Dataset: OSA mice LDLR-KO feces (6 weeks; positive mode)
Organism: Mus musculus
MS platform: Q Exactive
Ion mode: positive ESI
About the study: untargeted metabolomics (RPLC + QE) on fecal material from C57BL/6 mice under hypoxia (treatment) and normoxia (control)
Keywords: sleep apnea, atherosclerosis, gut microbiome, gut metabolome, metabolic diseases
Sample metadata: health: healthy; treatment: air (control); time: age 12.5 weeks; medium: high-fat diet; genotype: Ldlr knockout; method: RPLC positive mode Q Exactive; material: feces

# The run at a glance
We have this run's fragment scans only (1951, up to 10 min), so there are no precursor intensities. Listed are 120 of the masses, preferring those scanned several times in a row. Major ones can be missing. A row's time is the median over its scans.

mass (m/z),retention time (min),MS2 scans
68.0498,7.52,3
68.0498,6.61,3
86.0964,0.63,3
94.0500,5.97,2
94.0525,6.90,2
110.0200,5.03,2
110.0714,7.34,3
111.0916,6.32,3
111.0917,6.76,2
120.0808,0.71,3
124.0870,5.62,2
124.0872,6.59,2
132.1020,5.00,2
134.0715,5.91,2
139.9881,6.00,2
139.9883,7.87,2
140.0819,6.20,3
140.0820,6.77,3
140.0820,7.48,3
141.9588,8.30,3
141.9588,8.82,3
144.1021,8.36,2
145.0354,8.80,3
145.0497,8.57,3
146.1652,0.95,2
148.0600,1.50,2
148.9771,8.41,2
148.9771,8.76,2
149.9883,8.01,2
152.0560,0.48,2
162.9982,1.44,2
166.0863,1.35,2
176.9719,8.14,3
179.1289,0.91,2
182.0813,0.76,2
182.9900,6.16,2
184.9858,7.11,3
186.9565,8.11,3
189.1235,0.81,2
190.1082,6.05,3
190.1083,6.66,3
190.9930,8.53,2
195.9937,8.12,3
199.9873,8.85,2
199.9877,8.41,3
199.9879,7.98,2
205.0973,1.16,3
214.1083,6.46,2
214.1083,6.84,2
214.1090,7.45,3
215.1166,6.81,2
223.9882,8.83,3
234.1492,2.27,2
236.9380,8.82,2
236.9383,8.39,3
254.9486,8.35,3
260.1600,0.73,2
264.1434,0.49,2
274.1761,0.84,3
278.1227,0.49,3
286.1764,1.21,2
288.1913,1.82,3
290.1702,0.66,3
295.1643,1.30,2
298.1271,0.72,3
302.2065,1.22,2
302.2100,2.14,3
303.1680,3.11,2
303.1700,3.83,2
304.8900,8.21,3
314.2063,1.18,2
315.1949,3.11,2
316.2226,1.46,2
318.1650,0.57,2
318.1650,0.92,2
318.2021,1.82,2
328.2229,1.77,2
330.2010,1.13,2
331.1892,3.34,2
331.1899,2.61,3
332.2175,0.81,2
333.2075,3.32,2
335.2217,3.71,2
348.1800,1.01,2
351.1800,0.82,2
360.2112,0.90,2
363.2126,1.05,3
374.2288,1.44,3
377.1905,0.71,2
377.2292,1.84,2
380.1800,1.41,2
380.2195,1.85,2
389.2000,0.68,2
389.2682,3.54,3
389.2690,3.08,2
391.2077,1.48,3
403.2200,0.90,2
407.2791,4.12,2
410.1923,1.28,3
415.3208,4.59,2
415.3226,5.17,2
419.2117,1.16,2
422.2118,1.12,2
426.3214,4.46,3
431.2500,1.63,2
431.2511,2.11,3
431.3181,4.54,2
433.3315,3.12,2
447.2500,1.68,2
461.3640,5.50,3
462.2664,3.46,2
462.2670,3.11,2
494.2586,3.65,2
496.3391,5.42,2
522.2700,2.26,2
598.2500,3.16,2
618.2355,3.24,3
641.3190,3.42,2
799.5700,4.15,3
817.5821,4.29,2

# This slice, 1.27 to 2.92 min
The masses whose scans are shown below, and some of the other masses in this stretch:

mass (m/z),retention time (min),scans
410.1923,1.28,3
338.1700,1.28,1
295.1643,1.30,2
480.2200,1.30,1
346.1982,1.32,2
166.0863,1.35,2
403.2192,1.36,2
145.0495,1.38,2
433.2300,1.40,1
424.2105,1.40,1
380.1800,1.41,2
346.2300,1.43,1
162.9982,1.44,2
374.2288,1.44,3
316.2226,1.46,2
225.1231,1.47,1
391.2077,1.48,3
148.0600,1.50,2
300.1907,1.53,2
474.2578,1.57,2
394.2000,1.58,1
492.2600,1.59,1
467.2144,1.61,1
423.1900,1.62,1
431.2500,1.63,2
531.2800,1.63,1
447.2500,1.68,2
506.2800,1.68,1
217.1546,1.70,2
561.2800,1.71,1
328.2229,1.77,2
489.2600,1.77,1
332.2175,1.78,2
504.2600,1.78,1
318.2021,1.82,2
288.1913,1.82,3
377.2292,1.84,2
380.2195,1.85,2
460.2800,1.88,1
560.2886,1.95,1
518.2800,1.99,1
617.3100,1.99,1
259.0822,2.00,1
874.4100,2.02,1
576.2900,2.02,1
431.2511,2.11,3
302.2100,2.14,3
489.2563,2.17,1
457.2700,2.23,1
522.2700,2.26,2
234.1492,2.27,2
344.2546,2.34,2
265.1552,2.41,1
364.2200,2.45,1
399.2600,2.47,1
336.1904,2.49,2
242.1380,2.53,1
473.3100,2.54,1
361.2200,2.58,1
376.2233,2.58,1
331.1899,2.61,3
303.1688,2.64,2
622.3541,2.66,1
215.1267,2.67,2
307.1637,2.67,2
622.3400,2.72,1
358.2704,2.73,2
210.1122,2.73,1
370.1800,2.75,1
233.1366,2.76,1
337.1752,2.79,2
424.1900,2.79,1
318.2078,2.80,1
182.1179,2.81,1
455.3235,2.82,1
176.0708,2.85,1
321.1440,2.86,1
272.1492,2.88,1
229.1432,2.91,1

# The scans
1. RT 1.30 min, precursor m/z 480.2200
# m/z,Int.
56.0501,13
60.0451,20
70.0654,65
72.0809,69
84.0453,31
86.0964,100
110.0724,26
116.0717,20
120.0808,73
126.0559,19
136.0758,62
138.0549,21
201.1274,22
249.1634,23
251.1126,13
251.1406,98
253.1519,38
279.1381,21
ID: By mass alone: 120.0808 C8H10N+, 86.0964 C5H12N+, 84.0453 C4H6NO+, 72.0809 C4H10N+, 70.0654 C4H8N+. Often a marker: 120.0808 (phenylalanine immonium), 86.0964 (leucine or isoleucine immonium), 84.0453 (glutamate or glutamine fragment); isomers are possible.

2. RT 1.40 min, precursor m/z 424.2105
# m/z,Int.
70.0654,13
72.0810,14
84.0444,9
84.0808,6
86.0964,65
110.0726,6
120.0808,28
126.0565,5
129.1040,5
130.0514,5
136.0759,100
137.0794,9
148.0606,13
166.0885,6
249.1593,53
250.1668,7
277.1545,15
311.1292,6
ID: Fragments: 277.1545 C15H21N2O3+, 249.1593 C14H21N2O2+, 136.0759 C8H10NO+, 120.0808 C8H10N+, 86.0964 C5H12N+, 72.0810 C4H10N+. Tentatively Tyr-Leu-Glu, CC(C)CC(NC(=O)C(N)Cc1ccc(O)cc1)C(=O)NC(CCC(=O)O)C(=O)O or a related isomer (C20H29N3O7, [M+H]+). Class: Polypeptides.
Ranked candidates for C20H29N3O7 [M+H]+:
- Tyr-Leu-Glu, CC(C)CC(NC(=O)C(N)Cc1ccc(O)cc1)C(=O)NC(CCC(=O)O)C(=O)O: 10%
- Leu-Tyr-Glu, CC(C)CC(N)C(=O)NC(Cc1ccc(O)cc1)C(=O)NC(CCC(=O)O)C(=O)O: 4%
- Tyr-Ile-Glu, CCC(C)C(NC(=O)C(N)Cc1ccc(O)cc1)C(=O)NC(CCC(=O)O)C(=O)O: 4%
- something else: 82%

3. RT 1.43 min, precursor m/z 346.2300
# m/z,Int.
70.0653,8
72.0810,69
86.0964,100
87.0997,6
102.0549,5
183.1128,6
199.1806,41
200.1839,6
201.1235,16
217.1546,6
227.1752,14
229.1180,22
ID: By mass alone: 102.0549 C4H8NO2+, 86.0964 C5H12N+, 72.0810 C4H10N+, 70.0653 C4H8N+. Often a marker: 86.0964 (leucine or isoleucine immonium); isomers are possible.

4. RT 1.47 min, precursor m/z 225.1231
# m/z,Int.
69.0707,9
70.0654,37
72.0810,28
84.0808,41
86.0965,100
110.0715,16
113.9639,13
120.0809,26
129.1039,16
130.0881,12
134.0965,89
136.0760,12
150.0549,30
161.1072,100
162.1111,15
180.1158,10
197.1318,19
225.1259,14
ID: Neutral losses: CH2O2 + H2O to 161.1072. Likely formula C11H16N2O3 ([M+H]+, ion C11H17N2O3+). A better scan would help confirm this.

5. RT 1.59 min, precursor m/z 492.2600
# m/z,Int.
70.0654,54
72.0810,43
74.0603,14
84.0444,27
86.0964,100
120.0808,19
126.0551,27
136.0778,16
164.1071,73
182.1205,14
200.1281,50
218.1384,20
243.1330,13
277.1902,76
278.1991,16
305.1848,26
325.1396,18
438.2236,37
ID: By mass alone: 120.0808 C8H10N+, 86.0964 C5H12N+, 84.0444 C4H6NO+, 72.0810 C4H10N+, 70.0654 C4H8N+. Often a marker: 120.0808 (phenylalanine immonium), 86.0964 (leucine or isoleucine immonium), 84.0444 (glutamate or glutamine fragment); isomers are possible.

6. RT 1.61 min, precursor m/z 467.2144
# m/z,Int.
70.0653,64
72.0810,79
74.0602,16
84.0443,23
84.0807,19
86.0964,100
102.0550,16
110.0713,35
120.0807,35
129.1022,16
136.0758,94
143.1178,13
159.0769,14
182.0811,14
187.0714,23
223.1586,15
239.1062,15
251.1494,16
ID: By mass alone: 120.0807 C8H10N+, 86.0964 C5H12N+, 84.0443 C4H6NO+, 72.0810 C4H10N+, 70.0653 C4H8N+. Often a marker: 120.0807 (phenylalanine immonium), 86.0964 (leucine or isoleucine immonium), 84.0443 (glutamate or glutamine fragment); isomers are possible.

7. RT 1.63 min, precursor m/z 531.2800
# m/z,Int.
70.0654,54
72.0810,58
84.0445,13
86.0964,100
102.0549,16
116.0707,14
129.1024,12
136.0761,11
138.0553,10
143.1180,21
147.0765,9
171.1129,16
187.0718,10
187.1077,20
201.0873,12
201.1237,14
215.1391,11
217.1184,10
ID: By mass alone: 116.0707 C5H10NO2+, 102.0549 C4H8NO2+, 86.0964 C5H12N+, 72.0810 C4H10N+, 70.0654 C4H8N+. Often a marker: 86.0964 (leucine or isoleucine immonium), 70.0654 (proline immonium); isomers are possible.

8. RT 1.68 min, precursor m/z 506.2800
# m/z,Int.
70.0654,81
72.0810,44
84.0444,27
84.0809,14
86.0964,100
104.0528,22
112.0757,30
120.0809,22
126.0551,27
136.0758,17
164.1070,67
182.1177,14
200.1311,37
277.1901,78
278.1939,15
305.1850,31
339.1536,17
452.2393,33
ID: By mass alone: 120.0809 C8H10N+, 86.0964 C5H12N+, 84.0444 C4H6NO+, 72.0810 C4H10N+, 70.0654 C4H8N+. Often a marker: 120.0809 (phenylalanine immonium), 86.0964 (leucine or isoleucine immonium), 84.0444 (glutamate or glutamine fragment); isomers are possible.

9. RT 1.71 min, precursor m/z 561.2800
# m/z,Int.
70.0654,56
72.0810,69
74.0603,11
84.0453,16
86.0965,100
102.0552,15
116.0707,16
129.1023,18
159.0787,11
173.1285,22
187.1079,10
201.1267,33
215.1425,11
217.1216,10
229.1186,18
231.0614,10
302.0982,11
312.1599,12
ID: By mass alone: 116.0707 C5H10NO2+, 86.0965 C5H12N+, 84.0453 C4H6NO+, 72.0810 C4H10N+, 70.0654 C4H8N+. Often a marker: 86.0965 (leucine or isoleucine immonium), 84.0453 (glutamate or glutamine fragment), 70.0654 (proline immonium); isomers are possible.

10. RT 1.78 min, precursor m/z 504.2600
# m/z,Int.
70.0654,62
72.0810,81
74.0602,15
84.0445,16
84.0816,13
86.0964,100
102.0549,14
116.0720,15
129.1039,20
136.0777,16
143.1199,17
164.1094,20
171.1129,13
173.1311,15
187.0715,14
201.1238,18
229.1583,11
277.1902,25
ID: By mass alone: 86.0964 C5H12N+, 84.0445 C4H6NO+, 74.0602 C3H8NO+, 72.0810 C4H10N+, 70.0654 C4H8N+. Often a marker: 86.0964 (leucine or isoleucine immonium), 84.0445 (glutamate or glutamine fragment), 70.0654 (proline immonium); isomers are possible.

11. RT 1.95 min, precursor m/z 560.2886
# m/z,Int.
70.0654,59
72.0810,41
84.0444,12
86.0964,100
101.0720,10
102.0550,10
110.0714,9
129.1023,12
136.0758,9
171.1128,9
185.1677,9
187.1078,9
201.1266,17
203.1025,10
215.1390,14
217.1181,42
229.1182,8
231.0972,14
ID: Tentative composition C24H42N5O10+. A better scan would help confirm this.

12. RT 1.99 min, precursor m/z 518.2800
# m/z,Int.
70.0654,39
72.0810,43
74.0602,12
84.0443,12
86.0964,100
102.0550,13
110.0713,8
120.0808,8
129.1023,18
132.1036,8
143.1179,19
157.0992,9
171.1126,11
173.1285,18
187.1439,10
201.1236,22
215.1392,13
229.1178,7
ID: By mass alone: 102.0550 C4H8NO2+, 86.0964 C5H12N+, 74.0602 C3H8NO+, 72.0810 C4H10N+, 70.0654 C4H8N+. Often a marker: 86.0964 (leucine or isoleucine immonium), 70.0654 (proline immonium); isomers are possible.

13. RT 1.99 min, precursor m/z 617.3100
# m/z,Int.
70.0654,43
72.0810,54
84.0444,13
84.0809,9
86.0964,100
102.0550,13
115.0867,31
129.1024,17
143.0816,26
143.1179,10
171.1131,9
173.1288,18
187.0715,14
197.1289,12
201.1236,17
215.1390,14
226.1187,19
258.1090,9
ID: Tentative composition C26H45N6O11+. The call may need more than this one scan.

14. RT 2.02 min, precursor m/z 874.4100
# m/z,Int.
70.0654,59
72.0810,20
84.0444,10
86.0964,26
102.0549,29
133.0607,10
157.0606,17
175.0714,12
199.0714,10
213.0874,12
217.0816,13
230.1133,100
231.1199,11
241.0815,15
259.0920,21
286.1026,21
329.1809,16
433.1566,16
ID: Assigned product ions: 230.1133 C9H16N3O4+, 102.0549 C4H8NO2+, 86.0964 C5H12N+, 70.0654 C4H8N+. Likely formula C36H59N9O16 ([M+H]+, ion C36H60N9O16+). Class: Carboxylic acids and derivatives.

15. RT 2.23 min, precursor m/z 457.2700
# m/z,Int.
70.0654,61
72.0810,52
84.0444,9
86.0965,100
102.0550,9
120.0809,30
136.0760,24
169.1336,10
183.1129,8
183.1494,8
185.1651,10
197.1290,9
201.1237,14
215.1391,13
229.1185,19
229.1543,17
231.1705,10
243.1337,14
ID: By mass alone: 120.0809 C8H10N+, 102.0550 C4H8NO2+, 86.0965 C5H12N+, 72.0810 C4H10N+, 70.0654 C4H8N+. Often a marker: 120.0809 (phenylalanine immonium), 86.0965 (leucine or isoleucine immonium), 70.0654 (proline immonium); isomers are possible. Candidate ion formulas, none certain: C26H37N2O5+, score 0.27.

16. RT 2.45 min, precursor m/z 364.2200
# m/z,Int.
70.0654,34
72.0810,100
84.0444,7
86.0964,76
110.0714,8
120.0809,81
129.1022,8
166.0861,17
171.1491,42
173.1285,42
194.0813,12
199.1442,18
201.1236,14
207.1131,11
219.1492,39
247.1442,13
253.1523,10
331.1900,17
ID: Likely formula C19H29N3O4 ([M+H]+, ion C19H30N3O4+). Class: Polypeptides.
Ranked candidates for C19H29N3O4 [M+H]+:
- Val-Val-Phe, CC(C)C(N)C(=O)NC(C(=O)NC(Cc1ccccc1)C(=O)O)C(C)C: 9%
- Val-Phe-Val, CC(C)C(N)C(=O)NC(Cc1ccccc1)C(=O)NC(C(=O)O)C(C)C: 4%
- something else: 87%

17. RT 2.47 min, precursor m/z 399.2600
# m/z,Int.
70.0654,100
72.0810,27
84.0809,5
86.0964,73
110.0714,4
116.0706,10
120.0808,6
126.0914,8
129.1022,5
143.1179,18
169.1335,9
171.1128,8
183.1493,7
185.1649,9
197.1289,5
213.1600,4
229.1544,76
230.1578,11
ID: Likely formula C19H34N4O5 ([M+H]+, ion C19H35N4O5+). Class: Polypeptides.
Ranked candidates for C19H34N4O5 [M+H]+:
- CCC(C)C(NC(=O)CN)C(=O)NC(C(=O)N1CCCC1C(=O)O)C(C)CC (in silico): 7%
- CCC(C)C(NC(=O)CN)C(=O)NC(CC(C)C)C(=O)N1CCCC1C(=O)O (in silico): 6%
- something else: 87%

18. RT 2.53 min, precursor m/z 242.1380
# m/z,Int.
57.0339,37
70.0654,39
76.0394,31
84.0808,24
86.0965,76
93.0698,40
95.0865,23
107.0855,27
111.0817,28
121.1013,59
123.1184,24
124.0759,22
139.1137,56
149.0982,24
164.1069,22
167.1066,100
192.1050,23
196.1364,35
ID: Assigned ions: 167.1066 C10H15O2+, 121.1013 C9H13+, 93.0698 C7H9+, 86.0965 C5H12N+. Likely formula C12H19NO4 ([M+H]+, ion C12H20NO4+).

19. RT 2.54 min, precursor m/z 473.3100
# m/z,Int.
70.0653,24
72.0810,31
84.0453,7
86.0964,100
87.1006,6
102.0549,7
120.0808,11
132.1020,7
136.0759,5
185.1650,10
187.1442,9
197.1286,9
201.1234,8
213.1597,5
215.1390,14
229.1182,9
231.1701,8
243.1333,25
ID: By mass alone: 120.0808 C8H10N+, 86.0964 C5H12N+, 84.0453 C4H6NO+, 72.0810 C4H10N+, 70.0653 C4H8N+. Often a marker: 86.0964 (leucine or isoleucine immonium), 70.0653 (proline immonium); isomers are possible.

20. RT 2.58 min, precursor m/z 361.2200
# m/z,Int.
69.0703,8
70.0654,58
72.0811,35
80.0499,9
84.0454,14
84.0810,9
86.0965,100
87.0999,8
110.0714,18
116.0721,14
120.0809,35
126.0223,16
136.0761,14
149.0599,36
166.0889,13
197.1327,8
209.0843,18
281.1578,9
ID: By mass alone: 120.0809 C8H10N+, 86.0965 C5H12N+, 84.0454 C4H6NO+, 72.0811 C4H10N+, 70.0654 C4H8N+. Often a marker: 120.0809 (phenylalanine immonium), 86.0965 (leucine or isoleucine immonium), 70.0654 (proline immonium); isomers are possible.

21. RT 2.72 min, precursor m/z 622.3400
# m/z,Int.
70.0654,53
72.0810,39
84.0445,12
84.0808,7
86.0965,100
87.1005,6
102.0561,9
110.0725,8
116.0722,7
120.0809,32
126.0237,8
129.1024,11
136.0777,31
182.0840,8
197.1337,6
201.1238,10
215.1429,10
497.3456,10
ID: By mass alone: 120.0809 C8H10N+, 86.0965 C5H12N+, 84.0445 C4H6NO+, 72.0810 C4H10N+, 70.0654 C4H8N+. Often a marker: 120.0809 (phenylalanine immonium), 86.0965 (leucine or isoleucine immonium), 70.0654 (proline immonium); isomers are possible.

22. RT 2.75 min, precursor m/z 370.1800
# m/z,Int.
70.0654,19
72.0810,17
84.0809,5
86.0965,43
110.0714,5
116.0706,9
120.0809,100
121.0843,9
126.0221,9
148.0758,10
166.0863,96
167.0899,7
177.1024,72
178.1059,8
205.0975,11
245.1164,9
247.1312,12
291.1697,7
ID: By mass alone: 120.0809 C8H10N+, 116.0706 C5H10NO2+, 86.0965 C5H12N+, 72.0810 C4H10N+, 70.0654 C4H8N+. Often a marker: 120.0809 (phenylalanine immonium), 86.0965 (leucine or isoleucine immonium), 70.0654 (proline immonium); isomers are possible.

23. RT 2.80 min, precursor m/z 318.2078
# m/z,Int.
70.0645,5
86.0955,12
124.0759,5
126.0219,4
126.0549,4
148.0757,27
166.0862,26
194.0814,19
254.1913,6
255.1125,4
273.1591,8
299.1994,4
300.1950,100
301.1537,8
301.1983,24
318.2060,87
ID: Ion formula C19H28NO3+; adduct and structure open.

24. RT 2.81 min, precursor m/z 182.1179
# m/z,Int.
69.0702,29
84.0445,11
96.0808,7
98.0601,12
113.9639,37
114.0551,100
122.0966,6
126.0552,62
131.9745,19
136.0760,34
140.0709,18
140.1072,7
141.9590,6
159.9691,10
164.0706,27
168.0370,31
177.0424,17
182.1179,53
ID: Fragment formulas: 140.0709 C7H10NO2+, 136.0760 C8H10NO+, 126.0552 C6H8NO2+, 114.0551 C5H8NO2+, 98.0601 C5H8NO+, 69.0702 C5H9+. Likely formula C10H15NO2 ([M+H]+, ion C10H16NO2+).

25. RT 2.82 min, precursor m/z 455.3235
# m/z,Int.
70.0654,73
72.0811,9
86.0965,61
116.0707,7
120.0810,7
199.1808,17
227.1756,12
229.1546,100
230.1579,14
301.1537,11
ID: Likely formula C23H42N4O5 ([M+H]+, ion C23H43N4O5+).

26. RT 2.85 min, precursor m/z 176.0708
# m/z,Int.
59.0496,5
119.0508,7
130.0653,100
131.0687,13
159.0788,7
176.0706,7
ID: Likely formula C10H9NO2 ([M+H]+, ion C10H10NO2+). Class: Indoles and derivatives.
Ranked candidates for C10H9NO2 [M+H]+:
- Indole-3-acetic acid, O=C(O)Cc1c[nH]c2ccccc12: 38%
- something else: 62%

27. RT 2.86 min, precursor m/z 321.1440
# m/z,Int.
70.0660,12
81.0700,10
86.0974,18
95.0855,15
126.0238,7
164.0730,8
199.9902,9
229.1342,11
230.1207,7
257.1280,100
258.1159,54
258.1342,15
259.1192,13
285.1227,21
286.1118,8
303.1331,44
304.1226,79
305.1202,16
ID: Ion formula C16H21N2O5+; adduct and structure open.

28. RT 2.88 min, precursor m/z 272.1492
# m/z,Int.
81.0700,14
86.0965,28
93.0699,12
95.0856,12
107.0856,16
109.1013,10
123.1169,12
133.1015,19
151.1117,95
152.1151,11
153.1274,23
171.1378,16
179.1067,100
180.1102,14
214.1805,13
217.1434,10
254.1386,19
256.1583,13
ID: Assigned ions: 179.1067 C11H15O2+, 151.1117 C10H15O+. Likely formula C13H21NO5 ([M+H]+, ion C13H22NO5+). Class: Carboxylic acids and derivatives.

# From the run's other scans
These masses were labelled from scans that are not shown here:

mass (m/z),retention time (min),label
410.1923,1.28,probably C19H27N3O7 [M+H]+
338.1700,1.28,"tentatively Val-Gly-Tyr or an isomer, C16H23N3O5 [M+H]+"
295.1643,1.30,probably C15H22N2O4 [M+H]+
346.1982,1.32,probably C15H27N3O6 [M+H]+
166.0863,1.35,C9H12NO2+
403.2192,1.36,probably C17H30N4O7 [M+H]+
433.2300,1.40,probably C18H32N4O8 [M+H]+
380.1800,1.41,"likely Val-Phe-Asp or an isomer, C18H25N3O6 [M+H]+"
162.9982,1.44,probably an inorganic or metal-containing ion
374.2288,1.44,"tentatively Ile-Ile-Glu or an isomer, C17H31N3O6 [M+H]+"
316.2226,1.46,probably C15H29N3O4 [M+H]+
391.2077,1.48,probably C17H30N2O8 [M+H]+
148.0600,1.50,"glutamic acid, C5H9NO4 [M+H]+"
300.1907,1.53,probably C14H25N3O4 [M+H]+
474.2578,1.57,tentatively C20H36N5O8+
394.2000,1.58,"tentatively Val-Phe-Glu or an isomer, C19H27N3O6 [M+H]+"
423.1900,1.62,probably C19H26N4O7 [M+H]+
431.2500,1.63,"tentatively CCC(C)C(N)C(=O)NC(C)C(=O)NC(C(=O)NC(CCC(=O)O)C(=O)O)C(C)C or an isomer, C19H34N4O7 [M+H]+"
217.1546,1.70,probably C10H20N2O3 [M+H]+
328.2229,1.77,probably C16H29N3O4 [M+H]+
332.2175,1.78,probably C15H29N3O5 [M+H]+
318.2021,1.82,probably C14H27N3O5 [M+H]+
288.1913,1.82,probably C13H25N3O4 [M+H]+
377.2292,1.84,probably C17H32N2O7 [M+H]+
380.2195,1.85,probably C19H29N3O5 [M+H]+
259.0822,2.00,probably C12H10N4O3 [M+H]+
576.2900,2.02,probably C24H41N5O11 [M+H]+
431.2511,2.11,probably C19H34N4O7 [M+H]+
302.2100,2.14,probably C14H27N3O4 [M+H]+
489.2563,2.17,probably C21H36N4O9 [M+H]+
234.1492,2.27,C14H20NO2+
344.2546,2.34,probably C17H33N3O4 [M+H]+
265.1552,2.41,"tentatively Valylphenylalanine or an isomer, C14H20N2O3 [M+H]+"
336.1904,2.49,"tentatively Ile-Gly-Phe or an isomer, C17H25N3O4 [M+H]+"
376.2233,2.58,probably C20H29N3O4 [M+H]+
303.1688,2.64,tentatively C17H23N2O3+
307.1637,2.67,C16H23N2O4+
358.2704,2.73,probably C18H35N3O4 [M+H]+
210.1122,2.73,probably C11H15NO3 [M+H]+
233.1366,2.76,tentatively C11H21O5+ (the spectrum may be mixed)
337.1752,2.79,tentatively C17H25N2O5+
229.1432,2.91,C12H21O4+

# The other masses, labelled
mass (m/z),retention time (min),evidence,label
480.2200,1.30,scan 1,not assigned
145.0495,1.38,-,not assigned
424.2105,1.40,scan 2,"tentatively Tyr-Leu-Glu or an isomer, C20H29N3O7 [M+H]+"
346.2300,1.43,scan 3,not assigned
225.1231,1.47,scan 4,probably C11H16N2O3 [M+H]+
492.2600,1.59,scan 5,not assigned
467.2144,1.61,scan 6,not assigned
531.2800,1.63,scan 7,not assigned
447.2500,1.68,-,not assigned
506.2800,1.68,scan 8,not assigned
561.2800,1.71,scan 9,not assigned
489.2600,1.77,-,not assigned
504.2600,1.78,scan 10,not assigned
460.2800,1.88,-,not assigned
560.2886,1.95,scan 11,tentatively C24H42N5O10+
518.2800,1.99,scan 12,not assigned
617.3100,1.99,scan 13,tentatively C26H45N6O11+
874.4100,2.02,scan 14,probably C36H59N9O16 [M+H]+
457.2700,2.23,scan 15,not assigned
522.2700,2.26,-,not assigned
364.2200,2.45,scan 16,probably C19H29N3O4 [M+H]+
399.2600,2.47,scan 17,probably C19H34N4O5 [M+H]+
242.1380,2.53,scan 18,probably C12H19NO4 [M+H]+
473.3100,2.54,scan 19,not assigned
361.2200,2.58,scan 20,not assigned
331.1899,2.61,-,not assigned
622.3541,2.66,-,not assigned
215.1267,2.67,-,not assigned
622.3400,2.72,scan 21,not assigned
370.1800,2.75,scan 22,not assigned
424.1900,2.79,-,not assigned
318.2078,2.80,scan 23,C19H28NO3+
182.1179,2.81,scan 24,probably C10H15NO2 [M+H]+
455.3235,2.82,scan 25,probably C23H42N4O5 [M+H]+
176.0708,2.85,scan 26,probably C10H9NO2 [M+H]+
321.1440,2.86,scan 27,C16H21N2O5+
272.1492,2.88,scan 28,probably C13H21NO5 [M+H]+